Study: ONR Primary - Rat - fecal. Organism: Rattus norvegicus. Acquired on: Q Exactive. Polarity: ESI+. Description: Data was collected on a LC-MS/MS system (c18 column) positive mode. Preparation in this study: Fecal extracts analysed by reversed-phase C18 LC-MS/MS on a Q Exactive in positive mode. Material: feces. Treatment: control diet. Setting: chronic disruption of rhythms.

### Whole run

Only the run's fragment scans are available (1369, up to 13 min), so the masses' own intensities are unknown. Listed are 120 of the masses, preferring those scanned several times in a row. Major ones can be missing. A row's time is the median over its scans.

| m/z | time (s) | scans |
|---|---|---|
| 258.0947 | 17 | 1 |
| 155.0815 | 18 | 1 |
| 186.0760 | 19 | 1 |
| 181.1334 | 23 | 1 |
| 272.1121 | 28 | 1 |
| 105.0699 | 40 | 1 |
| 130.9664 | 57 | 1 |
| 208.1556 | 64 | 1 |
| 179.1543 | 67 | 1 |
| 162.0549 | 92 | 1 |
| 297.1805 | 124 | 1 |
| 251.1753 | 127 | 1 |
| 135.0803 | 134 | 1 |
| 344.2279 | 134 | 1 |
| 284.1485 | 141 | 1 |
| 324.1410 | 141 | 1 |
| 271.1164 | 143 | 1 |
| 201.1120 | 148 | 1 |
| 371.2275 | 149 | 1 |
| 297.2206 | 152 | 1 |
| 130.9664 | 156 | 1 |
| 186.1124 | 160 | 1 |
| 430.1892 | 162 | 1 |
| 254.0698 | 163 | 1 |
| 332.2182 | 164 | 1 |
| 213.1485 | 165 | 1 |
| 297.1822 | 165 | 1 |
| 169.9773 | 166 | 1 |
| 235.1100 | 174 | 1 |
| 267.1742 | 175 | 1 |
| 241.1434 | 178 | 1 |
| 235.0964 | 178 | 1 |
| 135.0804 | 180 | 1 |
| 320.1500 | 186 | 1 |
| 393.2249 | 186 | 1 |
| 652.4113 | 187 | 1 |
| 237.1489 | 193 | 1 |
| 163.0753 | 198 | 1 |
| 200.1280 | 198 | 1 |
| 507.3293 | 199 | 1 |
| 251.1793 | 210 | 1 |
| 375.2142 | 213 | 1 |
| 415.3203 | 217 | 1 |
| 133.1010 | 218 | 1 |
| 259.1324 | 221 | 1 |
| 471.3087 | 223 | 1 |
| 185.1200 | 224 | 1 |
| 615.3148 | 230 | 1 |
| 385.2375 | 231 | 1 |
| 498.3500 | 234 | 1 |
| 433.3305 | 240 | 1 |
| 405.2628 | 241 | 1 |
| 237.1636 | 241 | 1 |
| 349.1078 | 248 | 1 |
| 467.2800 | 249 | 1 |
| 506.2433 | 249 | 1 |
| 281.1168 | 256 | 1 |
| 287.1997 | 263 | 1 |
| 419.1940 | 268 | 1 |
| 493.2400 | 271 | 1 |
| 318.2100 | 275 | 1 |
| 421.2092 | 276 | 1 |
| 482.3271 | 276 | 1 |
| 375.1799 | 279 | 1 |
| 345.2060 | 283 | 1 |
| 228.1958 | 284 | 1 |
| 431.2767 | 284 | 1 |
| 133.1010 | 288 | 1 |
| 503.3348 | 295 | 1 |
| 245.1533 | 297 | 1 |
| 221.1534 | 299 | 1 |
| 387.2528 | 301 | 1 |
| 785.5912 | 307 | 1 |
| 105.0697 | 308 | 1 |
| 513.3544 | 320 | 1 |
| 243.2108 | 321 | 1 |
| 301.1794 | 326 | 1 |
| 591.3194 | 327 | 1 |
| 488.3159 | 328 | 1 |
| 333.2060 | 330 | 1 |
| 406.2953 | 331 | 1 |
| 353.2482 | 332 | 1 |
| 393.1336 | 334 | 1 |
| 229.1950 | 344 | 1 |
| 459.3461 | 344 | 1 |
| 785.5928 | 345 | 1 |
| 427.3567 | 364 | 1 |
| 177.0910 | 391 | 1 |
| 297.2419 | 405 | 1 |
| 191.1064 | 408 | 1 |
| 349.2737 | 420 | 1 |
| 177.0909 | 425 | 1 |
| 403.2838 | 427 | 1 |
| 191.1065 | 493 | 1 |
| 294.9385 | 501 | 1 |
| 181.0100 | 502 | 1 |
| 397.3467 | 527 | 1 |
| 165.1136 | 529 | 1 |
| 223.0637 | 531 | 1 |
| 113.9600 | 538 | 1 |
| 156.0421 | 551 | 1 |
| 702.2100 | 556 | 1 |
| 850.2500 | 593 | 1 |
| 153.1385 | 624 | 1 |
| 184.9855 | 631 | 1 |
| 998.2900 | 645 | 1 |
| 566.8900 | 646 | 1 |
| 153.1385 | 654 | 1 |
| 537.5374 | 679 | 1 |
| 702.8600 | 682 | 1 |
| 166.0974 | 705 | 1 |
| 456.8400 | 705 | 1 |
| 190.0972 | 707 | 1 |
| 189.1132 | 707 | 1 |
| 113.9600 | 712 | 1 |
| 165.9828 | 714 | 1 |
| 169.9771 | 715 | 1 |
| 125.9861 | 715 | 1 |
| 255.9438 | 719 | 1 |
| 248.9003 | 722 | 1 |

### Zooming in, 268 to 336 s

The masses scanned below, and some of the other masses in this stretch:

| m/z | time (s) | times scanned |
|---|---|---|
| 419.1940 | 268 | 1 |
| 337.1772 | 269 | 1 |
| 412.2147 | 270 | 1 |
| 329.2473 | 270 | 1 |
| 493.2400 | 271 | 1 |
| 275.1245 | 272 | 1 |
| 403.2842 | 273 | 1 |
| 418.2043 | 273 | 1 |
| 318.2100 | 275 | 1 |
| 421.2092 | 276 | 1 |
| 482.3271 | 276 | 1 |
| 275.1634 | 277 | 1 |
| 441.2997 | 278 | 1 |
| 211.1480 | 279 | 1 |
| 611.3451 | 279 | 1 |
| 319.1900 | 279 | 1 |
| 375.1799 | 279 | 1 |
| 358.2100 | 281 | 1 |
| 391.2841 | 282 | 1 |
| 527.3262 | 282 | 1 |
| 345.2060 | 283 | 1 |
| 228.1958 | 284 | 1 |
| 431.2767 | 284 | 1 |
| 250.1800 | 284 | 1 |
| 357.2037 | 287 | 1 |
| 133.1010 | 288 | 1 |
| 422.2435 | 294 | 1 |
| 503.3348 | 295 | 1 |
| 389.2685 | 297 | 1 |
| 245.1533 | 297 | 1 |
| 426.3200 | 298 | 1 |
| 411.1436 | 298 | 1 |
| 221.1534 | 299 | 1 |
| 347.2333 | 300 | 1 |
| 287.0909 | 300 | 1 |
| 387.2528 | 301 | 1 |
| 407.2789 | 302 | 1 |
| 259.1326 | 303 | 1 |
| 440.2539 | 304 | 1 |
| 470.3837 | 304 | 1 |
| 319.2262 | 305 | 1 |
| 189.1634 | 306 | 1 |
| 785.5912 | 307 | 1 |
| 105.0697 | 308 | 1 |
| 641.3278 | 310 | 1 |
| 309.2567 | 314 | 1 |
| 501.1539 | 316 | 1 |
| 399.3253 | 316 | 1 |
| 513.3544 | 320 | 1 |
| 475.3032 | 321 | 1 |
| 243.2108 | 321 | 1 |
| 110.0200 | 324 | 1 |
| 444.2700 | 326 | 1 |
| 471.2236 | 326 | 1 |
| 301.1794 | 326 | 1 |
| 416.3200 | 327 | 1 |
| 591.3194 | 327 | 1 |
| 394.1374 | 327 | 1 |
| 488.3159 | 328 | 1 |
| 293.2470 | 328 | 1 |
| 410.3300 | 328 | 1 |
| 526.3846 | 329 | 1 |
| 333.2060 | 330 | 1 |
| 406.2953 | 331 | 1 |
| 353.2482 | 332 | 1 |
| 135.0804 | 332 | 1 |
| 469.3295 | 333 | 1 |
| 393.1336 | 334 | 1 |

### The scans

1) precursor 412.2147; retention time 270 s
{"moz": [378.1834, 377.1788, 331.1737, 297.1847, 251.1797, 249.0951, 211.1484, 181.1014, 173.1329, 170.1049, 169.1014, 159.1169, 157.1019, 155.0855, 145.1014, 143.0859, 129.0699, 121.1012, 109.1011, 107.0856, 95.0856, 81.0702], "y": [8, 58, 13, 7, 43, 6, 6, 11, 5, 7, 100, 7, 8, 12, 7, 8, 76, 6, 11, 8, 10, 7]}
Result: Likely formula C21H30O5S ([M+NH4]+, ion C21H34NO5S+). (p = 0.78).
Peak formulas, by exact mass: 377.1788 C21H29O4S+ (H2O + NH3 lost) | 331.1737 C20H27O2S+ | 297.1847 C20H25O2+ | 251.1797 C19H23+ | 249.0951 C14H17O2S+ (C7H17NO3 lost) | 211.1484 C16H19+ | 181.1014 C14H13+ | 173.1329 C13H17+ | 169.1014 C13H13+ | 159.1169 C12H15+ | 157.1019 C12H13+ | 155.0855 C12H11+ | 145.1014 C11H13+ | 143.0859 C11H11+ | 129.0699 C10H9+ | 121.1012 C9H13+ | 109.1011 C8H13+ | 107.0856 C8H11+ | 95.0856 C7H11+ | 81.0702 C6H9+

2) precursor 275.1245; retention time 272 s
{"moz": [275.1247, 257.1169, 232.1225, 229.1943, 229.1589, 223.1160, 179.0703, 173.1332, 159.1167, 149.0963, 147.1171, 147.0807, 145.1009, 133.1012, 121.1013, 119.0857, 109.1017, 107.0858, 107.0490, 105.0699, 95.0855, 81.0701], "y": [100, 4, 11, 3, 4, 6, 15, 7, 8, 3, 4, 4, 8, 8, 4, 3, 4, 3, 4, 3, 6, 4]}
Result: Ion formula probably C14H20NaO4+. This ion alone may not settle the call. (p = 0.88).
Peak formulas, by exact mass: 275.1247 precursor | 179.0703 C10H11O3+ (C4H9NaO lost) | 173.1332 C13H17+ (CH3NaO4 lost) | 159.1167 C12H15+ (C2H5NaO4 lost) | 149.0963 C10H13O+ (C4H7NaO3 lost) | 147.1171 C11H15+ (C3H5NaO4 lost) | 147.0807 C10H11O+ (C4H9NaO3 lost) | 145.1009 C11H13+ (C3H7NaO4 lost) | 133.1012 C10H13+ (C4H7NaO4 lost) | 121.1013 C9H13+ (C5H7NaO4 lost) | 119.0857 C9H11+ (C5H9NaO4 lost) | 109.1017 C8H13+ (C6H7NaO4 lost) | 107.0858 C8H11+ (C6H9NaO4 lost) | 107.0490 C7H7O+ (C7H13NaO3 lost) | 105.0699 C8H9+ (C6H11NaO4 lost) | 95.0855 C7H11+ (C7H9NaO4 lost) | 81.0701 C6H9+ (C8H11NaO4 lost)

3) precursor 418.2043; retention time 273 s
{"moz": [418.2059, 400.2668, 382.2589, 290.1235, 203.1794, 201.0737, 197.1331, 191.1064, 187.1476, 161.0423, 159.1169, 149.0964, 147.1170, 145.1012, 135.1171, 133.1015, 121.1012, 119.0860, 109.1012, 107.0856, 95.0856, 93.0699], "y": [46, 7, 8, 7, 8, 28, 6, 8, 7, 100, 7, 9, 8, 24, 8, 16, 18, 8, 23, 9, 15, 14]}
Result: Composition C23H32NO4S+; not identified further. (p = 0.92).
Peak formulas, by exact mass: 418.2059 precursor | 203.1794 C15H23+ | 201.0737 C13H13S+ | 197.1331 C15H17+ | 191.1064 C12H15O2+ | 187.1476 C14H19+ | 161.0423 C10H9S+ | 159.1169 C12H15+ | 149.0964 C10H13O+ | 147.1170 C11H15+ | 145.1012 C11H13+ | 135.1171 C10H15+ | 133.1015 C10H13+ | 121.1012 C9H13+ | 119.0860 C9H11+ | 109.1012 C8H13+ | 107.0856 C8H11+ | 95.0856 C7H11+ | 93.0699 C7H9+

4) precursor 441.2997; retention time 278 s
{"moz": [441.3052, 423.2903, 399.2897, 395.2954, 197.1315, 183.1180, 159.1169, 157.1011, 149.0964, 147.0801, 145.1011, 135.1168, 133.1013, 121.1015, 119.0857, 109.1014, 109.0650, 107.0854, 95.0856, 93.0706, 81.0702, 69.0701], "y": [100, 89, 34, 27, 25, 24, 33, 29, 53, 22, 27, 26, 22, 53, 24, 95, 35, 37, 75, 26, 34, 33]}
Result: Composition C28H41O4+; not identified further. (p = 1.00).
Peak formulas, by exact mass: 441.3052 precursor | 423.2903 C28H39O3+ (H2O lost) | 399.2897 C26H39O3+ (C2H2O lost) | 395.2954 C27H39O2+ (CH2O2 lost) | 159.1169 C12H15+ | 157.1011 C12H13+ | 149.0964 C10H13O+ | 147.0801 C10H11O+ | 145.1011 C11H13+ | 135.1168 C10H15+ | 133.1013 C10H13+ | 121.1015 C9H13+ | 119.0857 C9H11+ | 109.1014 C8H13+ | 109.0650 C7H9O+ | 107.0854 C8H11+ | 95.0856 C7H11+ | 93.0706 C7H9+ | 81.0702 C6H9+ | 69.0701 C5H9+

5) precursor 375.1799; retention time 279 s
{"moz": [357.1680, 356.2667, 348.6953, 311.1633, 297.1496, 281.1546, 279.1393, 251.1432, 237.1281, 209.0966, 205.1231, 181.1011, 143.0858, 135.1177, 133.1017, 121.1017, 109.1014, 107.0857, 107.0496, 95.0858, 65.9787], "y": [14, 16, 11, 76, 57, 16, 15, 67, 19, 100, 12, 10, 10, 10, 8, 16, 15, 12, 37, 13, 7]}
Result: Composition C21H27O6+; not identified further. (p = 0.99).
Peak formulas, by exact mass: 311.1633 C20H23O3+ (CH2O2 + H2O lost) | 297.1496 C19H21O3+ (C2H6O3 lost) | 281.1546 C19H21O2+ (C2H6O4 lost) | 279.1393 C19H19O2+ | 251.1432 C18H19O+ (C3H8O5 lost) | 237.1281 C17H17O+ (C4H10O5 lost) | 209.0966 C15H13O+ (C6H14O5 lost) | 205.1231 C13H17O2+ (C8H10O4 lost) | 181.1011 C14H13+ (C7H14O6 lost) | 143.0858 C11H11+ | 135.1177 C10H15+ | 133.1017 C10H13+ | 121.1017 C9H13+ | 109.1014 C8H13+ | 107.0857 C8H11+ | 107.0496 C7H7O+ | 95.0858 C7H11+

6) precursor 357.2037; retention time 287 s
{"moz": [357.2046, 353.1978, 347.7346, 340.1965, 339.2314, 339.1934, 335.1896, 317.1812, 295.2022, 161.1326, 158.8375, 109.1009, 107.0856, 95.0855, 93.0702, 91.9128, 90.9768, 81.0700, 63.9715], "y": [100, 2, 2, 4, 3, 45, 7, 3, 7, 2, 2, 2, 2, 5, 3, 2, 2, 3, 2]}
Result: Composition C20H30NaO4+; not identified further. (p = 0.90).
Peak formulas, by exact mass: 357.2046 precursor | 339.1934 C20H28NaO3+ (H2O lost) | 161.1326 C12H17+ (C8H13NaO4 lost) | 109.1009 C8H13+ | 107.0856 C8H11+ | 95.0855 C7H11+ | 93.0702 C7H9+ | 81.0700 C6H9+

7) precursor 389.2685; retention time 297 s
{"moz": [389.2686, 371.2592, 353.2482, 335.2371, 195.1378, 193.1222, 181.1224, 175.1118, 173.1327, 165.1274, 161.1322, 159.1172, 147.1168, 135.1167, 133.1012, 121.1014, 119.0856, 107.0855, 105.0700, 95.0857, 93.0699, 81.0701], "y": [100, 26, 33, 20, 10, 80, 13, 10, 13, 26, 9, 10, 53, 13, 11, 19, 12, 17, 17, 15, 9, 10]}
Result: Level 3: related to the [M+H-H2O]+ ion of Deoxycholic acid, CC(CCC(=O)O)C1CCC2C3CCC4CC(O)CCC4(C)C3CC(O)C12C, with +O -H2 (+13.9793 Da). Ion formula C24H37O4+. The scaffold is a hypothesis.
Peak formulas, by exact mass: 389.2686 precursor | 371.2592 C24H35O3+ (H2O lost) | 353.2482 C24H33O2+ (2 H2O lost) | 335.2371 C24H31O+ (3 H2O lost) | 193.1222 C12H17O2+ (C12H20O2 lost) | 181.1224 C11H17O2+ | 175.1118 C12H15O+ | 173.1327 C13H17+ | 161.1322 C12H17+ | 159.1172 C12H15+ | 147.1168 C11H15+ | 135.1167 C10H15+ | 133.1012 C10H13+ | 121.1014 C9H13+ | 119.0856 C9H11+ | 107.0855 C8H11+ | 105.0700 C8H9+ | 95.0857 C7H11+ | 93.0699 C7H9+ | 81.0701 C6H9+

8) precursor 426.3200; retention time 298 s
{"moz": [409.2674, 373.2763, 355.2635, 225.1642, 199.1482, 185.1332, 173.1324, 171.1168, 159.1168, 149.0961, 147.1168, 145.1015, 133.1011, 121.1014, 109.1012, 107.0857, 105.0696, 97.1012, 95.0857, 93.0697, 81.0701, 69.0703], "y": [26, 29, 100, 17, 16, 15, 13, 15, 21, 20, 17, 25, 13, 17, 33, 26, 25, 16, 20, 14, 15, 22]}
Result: Likely formula C24H40O5 ([M+NH4]+, ion C24H44NO5+). (p = 0.92). Likely class: Steroids and steroid derivatives.
Peak formulas, by exact mass: 355.2635 C24H35O2+ | 225.1642 C17H21+ | 199.1482 C15H19+ | 185.1332 C14H17+ | 173.1324 C13H17+ | 171.1168 C13H15+ | 159.1168 C12H15+ | 149.0961 C10H13O+ | 147.1168 C11H15+ | 145.1015 C11H13+ | 133.1011 C10H13+ | 121.1014 C9H13+ | 109.1012 C8H13+ | 107.0857 C8H11+ | 105.0696 C8H9+ | 97.1012 C7H13+ | 95.0857 C7H11+ | 93.0697 C7H9+ | 81.0701 C6H9+ | 69.0703 C5H9+

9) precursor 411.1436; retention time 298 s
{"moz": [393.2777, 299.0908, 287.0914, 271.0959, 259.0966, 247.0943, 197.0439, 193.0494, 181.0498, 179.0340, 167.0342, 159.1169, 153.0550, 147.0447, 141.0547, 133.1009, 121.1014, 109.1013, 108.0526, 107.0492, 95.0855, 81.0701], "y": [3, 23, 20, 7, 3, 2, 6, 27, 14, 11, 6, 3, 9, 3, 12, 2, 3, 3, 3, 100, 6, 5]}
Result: Composition C23H23O7+; not identified further. (p = 0.98). Likely class: Diarylheptanoids.
Peak formulas, by exact mass: 299.0908 C17H15O5+ (C6H8O2 lost) | 287.0914 C16H15O5+ (C7H8O2 lost) | 271.0959 C16H15O4+ (C7H8O3 lost) | 197.0439 C9H9O5+ | 193.0494 C10H9O4+ | 181.0498 C9H9O4+ | 179.0340 C9H7O4+ | 167.0342 C8H7O4+ | 153.0550 C8H9O3+ | 141.0547 C7H9O3+ | 107.0492 C7H7O+ | 95.0855 C7H11+ | 81.0701 C6H9+

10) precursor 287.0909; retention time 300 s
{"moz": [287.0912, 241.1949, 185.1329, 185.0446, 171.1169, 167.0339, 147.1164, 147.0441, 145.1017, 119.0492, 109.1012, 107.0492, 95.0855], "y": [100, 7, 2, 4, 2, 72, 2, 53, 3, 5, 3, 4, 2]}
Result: Composition C16H15O5+; not identified further. (p = 1.00). Likely class: Flavonoids.
Peak formulas, by exact mass: 287.0912 precursor | 185.0446 C8H9O5+ (C8H6 lost) | 167.0339 C8H7O4+ (C8H8O lost) | 147.0441 C9H7O2+ (C7H8O3 lost) | 119.0492 C8H7O+ (C8H8O4 lost) | 107.0492 C7H7O+ (C9H8O4 lost)

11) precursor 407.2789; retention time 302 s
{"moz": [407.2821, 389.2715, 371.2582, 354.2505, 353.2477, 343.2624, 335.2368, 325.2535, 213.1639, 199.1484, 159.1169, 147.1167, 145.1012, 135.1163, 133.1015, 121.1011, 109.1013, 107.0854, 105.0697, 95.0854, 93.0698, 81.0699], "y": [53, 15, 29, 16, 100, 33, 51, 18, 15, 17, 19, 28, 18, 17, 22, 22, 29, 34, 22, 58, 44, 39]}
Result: Formula C24H38O5, ion [M+H]+. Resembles 3-alpha-7-beta-12-keto (C1(O)CCC2(C)C(C1)CC(O)C1C2CC(=O)C2(C)C(C(C)CCC(=O)O)CCC12) but not peak for peak; possibly an isomer. Could also be CC(CCC(=O)O)C1CCC2C3C(=O)C(O)C4CC(O)CCC4(C)C3CCC12C. Belongs to Steroids and steroid derivatives.
Peak formulas, by exact mass: 407.2821 precursor | 371.2582 C24H35O3+ (2 H2O lost) | 353.2477 C24H33O2+ (3 H2O lost) | 343.2624 C23H35O2+ (CH2O2 + H2O lost) | 335.2368 C24H31O+ | 325.2535 C23H33O+ | 213.1639 C16H21+ (C8H18O5 lost) | 199.1484 C15H19+ | 159.1169 C12H15+ | 147.1167 C11H15+ | 145.1012 C11H13+ | 135.1163 C10H15+ | 133.1015 C10H13+ | 121.1011 C9H13+ | 109.1013 C8H13+ | 107.0854 C8H11+ | 105.0697 C8H9+ | 95.0854 C7H11+ | 93.0698 C7H9+ | 81.0699 C6H9+

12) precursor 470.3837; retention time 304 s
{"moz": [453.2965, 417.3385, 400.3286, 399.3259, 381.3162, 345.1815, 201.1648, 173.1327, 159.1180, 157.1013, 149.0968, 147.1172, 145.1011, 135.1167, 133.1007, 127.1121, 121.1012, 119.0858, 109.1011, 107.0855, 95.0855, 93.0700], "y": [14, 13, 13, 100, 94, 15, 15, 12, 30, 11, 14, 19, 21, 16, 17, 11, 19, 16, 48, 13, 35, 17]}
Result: Likely formula C27H48O5 ([M+NH4]+, ion C27H52NO5+). (p = 0.95). Likely class: Steroids and steroid derivatives.
Ranked candidates for C27H48O5 [M+NH4]+: 5beta-Bufol, CC(CCCC(C)(O)CO)C1CCC2C3C(O)CC4CC(O)CCC4(C)C3CC(O)C12C (0.09) | 5alpha-cholestan-3beta,6alpha,8beta,15alpha,24S-triol, CC(C)C(O)CCC(C)C1CC(O)C2C1(C)CCC1C3(C)CCC(O)CC3C(O)CC12O (0.06) | something else (0.85)
Peak formulas, by exact mass: 417.3385 C27H45O3+ (2 H2O + NH3 lost) | 399.3259 C27H43O2+ | 381.3162 C27H41O+ | 201.1648 C15H21+ | 173.1327 C13H17+ | 159.1180 C12H15+ | 157.1013 C12H13+ | 149.0968 C10H13O+ | 147.1172 C11H15+ | 145.1011 C11H13+ | 135.1167 C10H15+ | 133.1007 C10H13+ | 127.1121 C8H15O+ | 121.1012 C9H13+ | 119.0858 C9H11+ | 109.1011 C8H13+ | 107.0855 C8H11+ | 95.0855 C7H11+ | 93.0700 C7H9+

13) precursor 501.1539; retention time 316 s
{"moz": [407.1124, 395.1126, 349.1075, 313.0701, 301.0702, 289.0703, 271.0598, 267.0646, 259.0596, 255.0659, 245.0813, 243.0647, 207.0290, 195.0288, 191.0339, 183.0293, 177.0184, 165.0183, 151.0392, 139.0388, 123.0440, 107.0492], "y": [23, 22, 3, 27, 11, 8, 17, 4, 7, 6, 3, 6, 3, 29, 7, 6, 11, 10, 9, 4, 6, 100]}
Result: Likely formula C29H24O8 ([M+H]+, ion C29H25O8+). (p = 0.97). Likely class: Diarylheptanoids.
Ranked candidates for C29H24O8 [M+H]+: gericudranin D, O=C1c2c(O)c(Cc3ccc(O)cc3)c(O)c(Cc3ccc(O)cc3)c2OC(c2ccc(O)cc2)C1O (0.14) | something else (0.86)
Peak formulas, by exact mass: 407.1124 C23H19O7+ (C6H6O lost) | 395.1126 C22H19O7+ (C7H6O lost) | 313.0701 C17H13O6+ (C12H12O2 lost) | 301.0702 C16H13O6+ | 289.0703 C15H13O6+ | 271.0598 C15H11O5+ | 267.0646 C16H11O4+ | 259.0596 C14H11O5+ | 255.0659 C15H11O4+ | 243.0647 C14H11O4+ | 195.0288 C9H7O5+ | 191.0339 C10H7O4+ | 183.0293 C8H7O5+ | 177.0184 C9H5O4+ | 165.0183 C8H5O4+ | 151.0392 C8H7O3+ | 139.0388 C7H7O3+ | 123.0440 C7H7O2+ | 107.0492 C7H7O+

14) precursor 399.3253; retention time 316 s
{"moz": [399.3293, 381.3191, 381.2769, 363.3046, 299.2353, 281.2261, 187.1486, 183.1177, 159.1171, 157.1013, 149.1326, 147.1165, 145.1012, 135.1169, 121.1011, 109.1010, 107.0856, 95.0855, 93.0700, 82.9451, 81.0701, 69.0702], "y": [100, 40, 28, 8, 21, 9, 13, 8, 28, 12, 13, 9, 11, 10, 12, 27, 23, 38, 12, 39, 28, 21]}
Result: Precursor loses 2 H2O to 363.3046. Fragments with one fitting formula: 159.1171 C12H15+, 157.1013 C12H13+, 149.1326 C11H17+, 147.1165 C11H15+, 145.1012 C11H13+, 135.1169 C10H15+, 121.1011 C9H13+, 109.1010 C8H13+, 107.0856 C8H11+, 95.0855 C7H11+, 93.0700 C7H9+, 81.0701 C6H9+, 69.0702 C5H9+.

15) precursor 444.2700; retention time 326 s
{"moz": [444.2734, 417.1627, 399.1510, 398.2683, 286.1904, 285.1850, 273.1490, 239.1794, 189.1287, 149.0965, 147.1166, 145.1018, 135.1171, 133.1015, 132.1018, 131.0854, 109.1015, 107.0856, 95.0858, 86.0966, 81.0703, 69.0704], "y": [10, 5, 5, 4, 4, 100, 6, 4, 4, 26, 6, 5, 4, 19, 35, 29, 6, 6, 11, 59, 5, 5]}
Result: Formula candidates: C21H38N3O7+, score 0.79. Top candidate: [M+H]+ of C21H37N3O7. Under C21H38N3O7+: assigned ions: 285.1850 C19H25O2+, 239.1794 C18H23+, 149.0965 C10H13O+, 147.1166 C11H15+, 145.1018 C11H13+, 135.1171 C10H15+, 133.1015 C10H13+, 132.1018 C6H14NO2+, 131.0854 C10H11+, 109.1015 C8H13+, 107.0856 C8H11+, 95.0858 C7H11+, 86.0966 C5H12N+, 81.0703 C6H9+, 69.0704 C5H9+.

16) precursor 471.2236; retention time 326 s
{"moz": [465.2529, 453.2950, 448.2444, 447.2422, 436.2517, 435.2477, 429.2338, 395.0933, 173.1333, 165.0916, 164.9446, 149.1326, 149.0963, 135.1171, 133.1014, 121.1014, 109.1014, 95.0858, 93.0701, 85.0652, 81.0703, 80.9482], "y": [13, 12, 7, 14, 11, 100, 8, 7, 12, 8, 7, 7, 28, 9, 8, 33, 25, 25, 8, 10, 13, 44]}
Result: Precursor loses HCl to 435.2477. Fragments with one fitting formula: 173.1333 C13H17+, 165.0916 C10H13O2+, 149.1326 C11H17+, 149.0963 C10H13O+, 135.1171 C10H15+, 133.1014 C10H13+, 121.1014 C9H13+, 109.1014 C8H13+, 95.0858 C7H11+, 93.0701 C7H9+, 85.0652 C5H9O+, 81.0703 C6H9+.

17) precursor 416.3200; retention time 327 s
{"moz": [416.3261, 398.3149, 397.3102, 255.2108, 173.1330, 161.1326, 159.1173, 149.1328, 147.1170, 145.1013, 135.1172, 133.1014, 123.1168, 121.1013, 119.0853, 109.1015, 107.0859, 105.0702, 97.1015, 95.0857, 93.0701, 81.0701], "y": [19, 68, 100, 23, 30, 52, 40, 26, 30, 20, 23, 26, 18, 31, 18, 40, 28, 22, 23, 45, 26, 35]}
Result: Fragments with one fitting formula: 173.1330 C13H17+, 161.1326 C12H17+, 159.1173 C12H15+, 149.1328 C11H17+, 147.1170 C11H15+, 145.1013 C11H13+, 135.1172 C10H15+, 133.1014 C10H13+, 123.1168 C9H15+, 121.1013 C9H13+, 119.0853 C9H11+, 109.1015 C8H13+, 107.0859 C8H11+, 105.0702 C8H9+, 97.1015 C7H13+, 95.0857 C7H11+, 93.0701 C7H9+, 81.0701 C6H9+.

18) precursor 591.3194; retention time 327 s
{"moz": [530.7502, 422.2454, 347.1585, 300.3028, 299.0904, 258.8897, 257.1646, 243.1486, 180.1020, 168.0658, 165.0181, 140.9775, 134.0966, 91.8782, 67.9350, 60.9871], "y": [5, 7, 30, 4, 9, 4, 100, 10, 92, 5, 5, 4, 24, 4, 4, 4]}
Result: Likely formula C33H42N4O6 ([M+H]+, ion C33H43N4O6+). (p = 0.93). Likely class: Tetrapyrroles and derivatives.
Peak formulas, by exact mass: 257.1646 C16H21N2O+ | 243.1486 C15H19N2O+ | 180.1020 C10H14NO2+ | 168.0658 C8H10NO3+ | 165.0181 C8H5O4+ | 134.0966 C9H12N+

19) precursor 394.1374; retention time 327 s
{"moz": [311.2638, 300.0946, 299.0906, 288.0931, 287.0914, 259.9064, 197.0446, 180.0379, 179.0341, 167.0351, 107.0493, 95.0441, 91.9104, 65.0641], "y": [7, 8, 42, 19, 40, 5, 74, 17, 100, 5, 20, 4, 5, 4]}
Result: Formula candidates: C19H21N3NaO5+, score 0.09. Fragments with one fitting formula: 107.0493 C7H7O+.

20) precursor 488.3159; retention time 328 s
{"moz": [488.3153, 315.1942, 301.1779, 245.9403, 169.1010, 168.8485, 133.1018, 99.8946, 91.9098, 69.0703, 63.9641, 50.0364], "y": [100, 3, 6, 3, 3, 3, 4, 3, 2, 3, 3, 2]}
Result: Tentatively CSCCNC(=O)CCC(C)C1CCC2C3CCC4CC(O)CCC4(C)C3CC(O)C12C or a related isomer (C27H47NO3S, [M+Na]+). (p = 0.52). Likely class: Steroids and steroid derivatives. This ion alone may not settle the call.
Peak formulas, by exact mass: 488.3153 precursor | 315.1942 C18H28NaO3+ (C9H19NS lost) | 301.1779 C17H26NaO3+ (C10H21NS lost) | 169.1010 C13H13+ | 133.1018 C10H13+ | 69.0703 C5H9+

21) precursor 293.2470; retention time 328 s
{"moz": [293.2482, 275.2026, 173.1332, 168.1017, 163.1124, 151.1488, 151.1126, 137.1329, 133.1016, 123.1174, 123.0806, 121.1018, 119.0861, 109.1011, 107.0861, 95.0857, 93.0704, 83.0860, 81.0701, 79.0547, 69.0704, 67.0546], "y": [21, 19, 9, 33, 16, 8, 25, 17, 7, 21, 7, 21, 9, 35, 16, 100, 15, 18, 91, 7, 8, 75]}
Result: A weak lead: FA 18:3 methyl ester, C19H32O2, [M+H]+. (p = 0.58).
Peak formulas, by exact mass: 293.2482 precursor | 163.1124 C11H15O+ (C8H18O lost) | 151.1488 C11H19+ (C8H14O2 lost) | 151.1126 C10H15O+ (C9H18O lost) | 137.1329 C10H17+ (C9H16O2 lost) | 133.1016 C10H13+ (C9H20O2 lost) | 123.1174 C9H15+ (C10H18O2 lost) | 123.0806 C8H11O+ (C11H22O lost) | 121.1018 C9H13+ (C10H20O2 lost) | 119.0861 C9H11+ (C10H22O2 lost) | 109.1011 C8H13+ (C11H20O2 lost) | 107.0861 C8H11+ (C11H22O2 lost) | 95.0857 C7H11+ (C12H22O2 lost) | 93.0704 C7H9+ | 83.0860 C6H11+ | 81.0701 C6H9+ | 79.0547 C6H7+ | 69.0704 C5H9+ | 67.0546 C5H7+

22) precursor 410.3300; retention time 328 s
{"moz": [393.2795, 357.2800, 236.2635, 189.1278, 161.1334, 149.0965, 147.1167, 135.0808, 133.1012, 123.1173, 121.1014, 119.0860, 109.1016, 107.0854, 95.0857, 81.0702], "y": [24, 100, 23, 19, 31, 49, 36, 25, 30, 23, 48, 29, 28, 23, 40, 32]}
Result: Fragments with one fitting formula: 149.0965 C10H13O+, 147.1167 C11H15+, 135.0808 C9H11O+, 133.1012 C10H13+, 123.1173 C9H15+, 121.1014 C9H13+, 119.0860 C9H11+, 109.1016 C8H13+, 107.0854 C8H11+, 95.0857 C7H11+, 81.0702 C6H9+.

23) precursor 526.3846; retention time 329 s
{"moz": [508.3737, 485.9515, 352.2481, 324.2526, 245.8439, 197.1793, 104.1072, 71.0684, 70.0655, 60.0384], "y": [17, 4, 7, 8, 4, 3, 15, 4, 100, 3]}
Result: Formula candidates: C28H52N3O6+, score 0.83. Top candidate: [M+H]+ of C28H51N3O6. Under C28H52N3O6+: assigned ions: 508.3737 C28H50N3O5+, 352.2481 C20H34NO4+, 324.2526 C19H34NO3+, 104.1072 C5H14NO+, 70.0655 C4H8N+. Precursor loses H2O to 508.3737.

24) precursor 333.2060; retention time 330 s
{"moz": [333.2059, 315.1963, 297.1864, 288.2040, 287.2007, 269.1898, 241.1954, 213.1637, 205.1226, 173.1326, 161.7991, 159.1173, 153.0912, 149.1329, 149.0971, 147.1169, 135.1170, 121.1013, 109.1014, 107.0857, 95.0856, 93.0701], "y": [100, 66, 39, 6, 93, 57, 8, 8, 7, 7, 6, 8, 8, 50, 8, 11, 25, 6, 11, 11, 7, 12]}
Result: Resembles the [M+H]+ spectrum of Steviol (C=C1CC23CCC4C(C)(C(=O)O)CCCC4(C)C2CCC1(O)C3, m/z 319.2268); the precursor differs by +O -H2. That gives C20H28O4 ([M+H]+). Treat the relationship as a lead only.
Peak formulas, by exact mass: 333.2059 precursor | 315.1963 C20H27O3+ (H2O lost) | 297.1864 C20H25O2+ (2 H2O lost) | 287.2007 C19H27O2+ (CH2O2 lost) | 269.1898 C19H25O+ (CH2O2 + H2O lost) | 241.1954 C18H25+ (C2H4O4 lost) | 213.1637 C16H21+ (C4H8O4 lost) | 205.1226 C13H17O2+ (C7H12O2 lost) | 173.1326 C13H17+ (C7H12O4 lost) | 159.1173 C12H15+ (C8H14O4 lost) | 153.0912 C9H13O2+ (C11H16O2 lost) | 149.1329 C11H17+ (C9H12O4 lost) | 149.0971 C10H13O+ (C10H16O3 lost) | 147.1169 C11H15+ (C9H14O4 lost) | 135.1170 C10H15+ (C10H14O4 lost) | 121.1013 C9H13+ | 109.1014 C8H13+ | 107.0857 C8H11+ | 95.0856 C7H11+

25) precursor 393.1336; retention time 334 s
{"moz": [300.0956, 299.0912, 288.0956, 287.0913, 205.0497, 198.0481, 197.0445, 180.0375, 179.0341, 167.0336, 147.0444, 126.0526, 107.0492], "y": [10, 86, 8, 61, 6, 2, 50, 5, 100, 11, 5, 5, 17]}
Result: Likely formula C23H20O6 ([M+H]+, ion C23H21O6+). (p = 1.00). Likely class: Diarylheptanoids.
Ranked candidates for C23H20O6 [M+H]+: COc1cc(O)c(Cc2ccccc2O)c(O)c1C(=O)C=Cc1ccc(O)cc1 (0.17) | methylphelligrin A, COc1cc2c(c(O)c1Cc1ccccc1O)C(=O)CC(c1ccc(O)cc1)O2 (0.14) | Methylphelligrin B, COc1cc(O)c2c(c1Cc1ccccc1O)OC(c1ccc(O)cc1)CC2=O (0.11) | COc1cc(O)c(Cc2ccccc2O)c2c1C(=O)CC(c1ccc(O)cc1)O2 (in silico) (0.10) | something else (0.48)
Peak formulas, by exact mass: 299.0912 C17H15O5+ (C6H6O lost) | 287.0913 C16H15O5+ (C7H6O lost) | 205.0497 C11H9O4+ (C12H12O2 lost) | 197.0445 C9H9O5+ (C14H12O lost) | 179.0341 C9H7O4+ | 167.0336 C8H7O4+ | 147.0444 C9H7O2+ | 107.0492 C7H7O+

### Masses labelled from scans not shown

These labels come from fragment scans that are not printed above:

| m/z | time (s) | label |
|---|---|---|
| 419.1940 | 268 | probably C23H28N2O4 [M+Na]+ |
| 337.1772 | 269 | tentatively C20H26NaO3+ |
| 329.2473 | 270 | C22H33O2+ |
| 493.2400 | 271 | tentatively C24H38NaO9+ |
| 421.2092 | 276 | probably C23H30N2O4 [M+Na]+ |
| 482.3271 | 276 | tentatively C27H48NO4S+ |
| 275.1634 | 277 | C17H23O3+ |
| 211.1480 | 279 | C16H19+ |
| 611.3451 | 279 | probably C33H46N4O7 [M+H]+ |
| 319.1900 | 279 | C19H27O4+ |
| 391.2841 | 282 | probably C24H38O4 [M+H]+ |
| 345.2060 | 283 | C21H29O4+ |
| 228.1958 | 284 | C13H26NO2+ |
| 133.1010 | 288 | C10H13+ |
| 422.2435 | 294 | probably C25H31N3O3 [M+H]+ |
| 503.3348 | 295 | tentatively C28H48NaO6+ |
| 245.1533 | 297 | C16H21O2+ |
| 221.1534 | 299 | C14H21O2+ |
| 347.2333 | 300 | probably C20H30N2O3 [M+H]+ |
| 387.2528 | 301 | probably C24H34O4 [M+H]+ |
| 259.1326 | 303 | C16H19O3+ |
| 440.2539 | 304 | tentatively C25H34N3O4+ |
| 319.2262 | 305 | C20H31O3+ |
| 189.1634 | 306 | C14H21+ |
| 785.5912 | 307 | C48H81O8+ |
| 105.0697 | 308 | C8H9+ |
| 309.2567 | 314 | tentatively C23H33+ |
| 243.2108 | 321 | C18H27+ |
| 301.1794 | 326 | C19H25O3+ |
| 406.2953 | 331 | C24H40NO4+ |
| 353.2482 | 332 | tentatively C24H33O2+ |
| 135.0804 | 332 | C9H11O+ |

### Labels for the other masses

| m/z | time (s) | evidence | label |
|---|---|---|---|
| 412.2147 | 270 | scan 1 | probably C21H30O5S [M+NH4]+ |
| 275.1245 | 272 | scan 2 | tentatively C14H20NaO4+ |
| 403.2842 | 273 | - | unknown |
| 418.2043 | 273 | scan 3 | C23H32NO4S+ |
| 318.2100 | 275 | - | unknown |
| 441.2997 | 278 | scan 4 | C28H41O4+ |
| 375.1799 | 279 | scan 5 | C21H27O6+ |
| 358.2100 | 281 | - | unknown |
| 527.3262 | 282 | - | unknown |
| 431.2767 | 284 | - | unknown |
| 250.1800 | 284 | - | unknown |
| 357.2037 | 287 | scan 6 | C20H30NaO4+ |
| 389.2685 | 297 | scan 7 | C24H37O4+ |
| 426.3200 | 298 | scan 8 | probably C24H40O5 [M+NH4]+ |
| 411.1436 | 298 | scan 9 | C23H23O7+ |
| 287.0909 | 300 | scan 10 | C16H15O5+ |
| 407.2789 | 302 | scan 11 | tentatively 3-alpha-7-beta-12-keto or an isomer, C24H38O5 [M+H]+ |
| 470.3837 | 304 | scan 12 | probably C27H48O5 [M+NH4]+ |
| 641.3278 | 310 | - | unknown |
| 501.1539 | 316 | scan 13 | probably C29H24O8 [M+H]+ |
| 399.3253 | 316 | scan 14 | unknown |
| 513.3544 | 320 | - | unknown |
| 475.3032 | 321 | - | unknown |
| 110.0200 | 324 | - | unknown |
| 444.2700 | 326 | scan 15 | unknown |
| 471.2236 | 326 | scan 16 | unknown |
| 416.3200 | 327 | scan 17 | unknown |
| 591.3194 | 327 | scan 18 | probably C33H42N4O6 [M+H]+ |
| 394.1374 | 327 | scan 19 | unknown |
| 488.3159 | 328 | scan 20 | tentatively CSCCNC(=O)CCC(C)C1CCC2C3CCC4CC(O)CCC4(C)C3CC(O)C12C or an isomer, C27H47NO3S [M+Na]+ |
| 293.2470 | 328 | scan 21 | tentatively FA 18:3 methyl ester, C19H32O2 [M+H]+ |
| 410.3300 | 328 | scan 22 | unknown |
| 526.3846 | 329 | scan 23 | unknown |
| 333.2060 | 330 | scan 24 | probably C20H28O4 [M+H]+ |
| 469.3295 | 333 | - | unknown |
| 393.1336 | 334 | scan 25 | probably C23H20O6 [M+H]+ |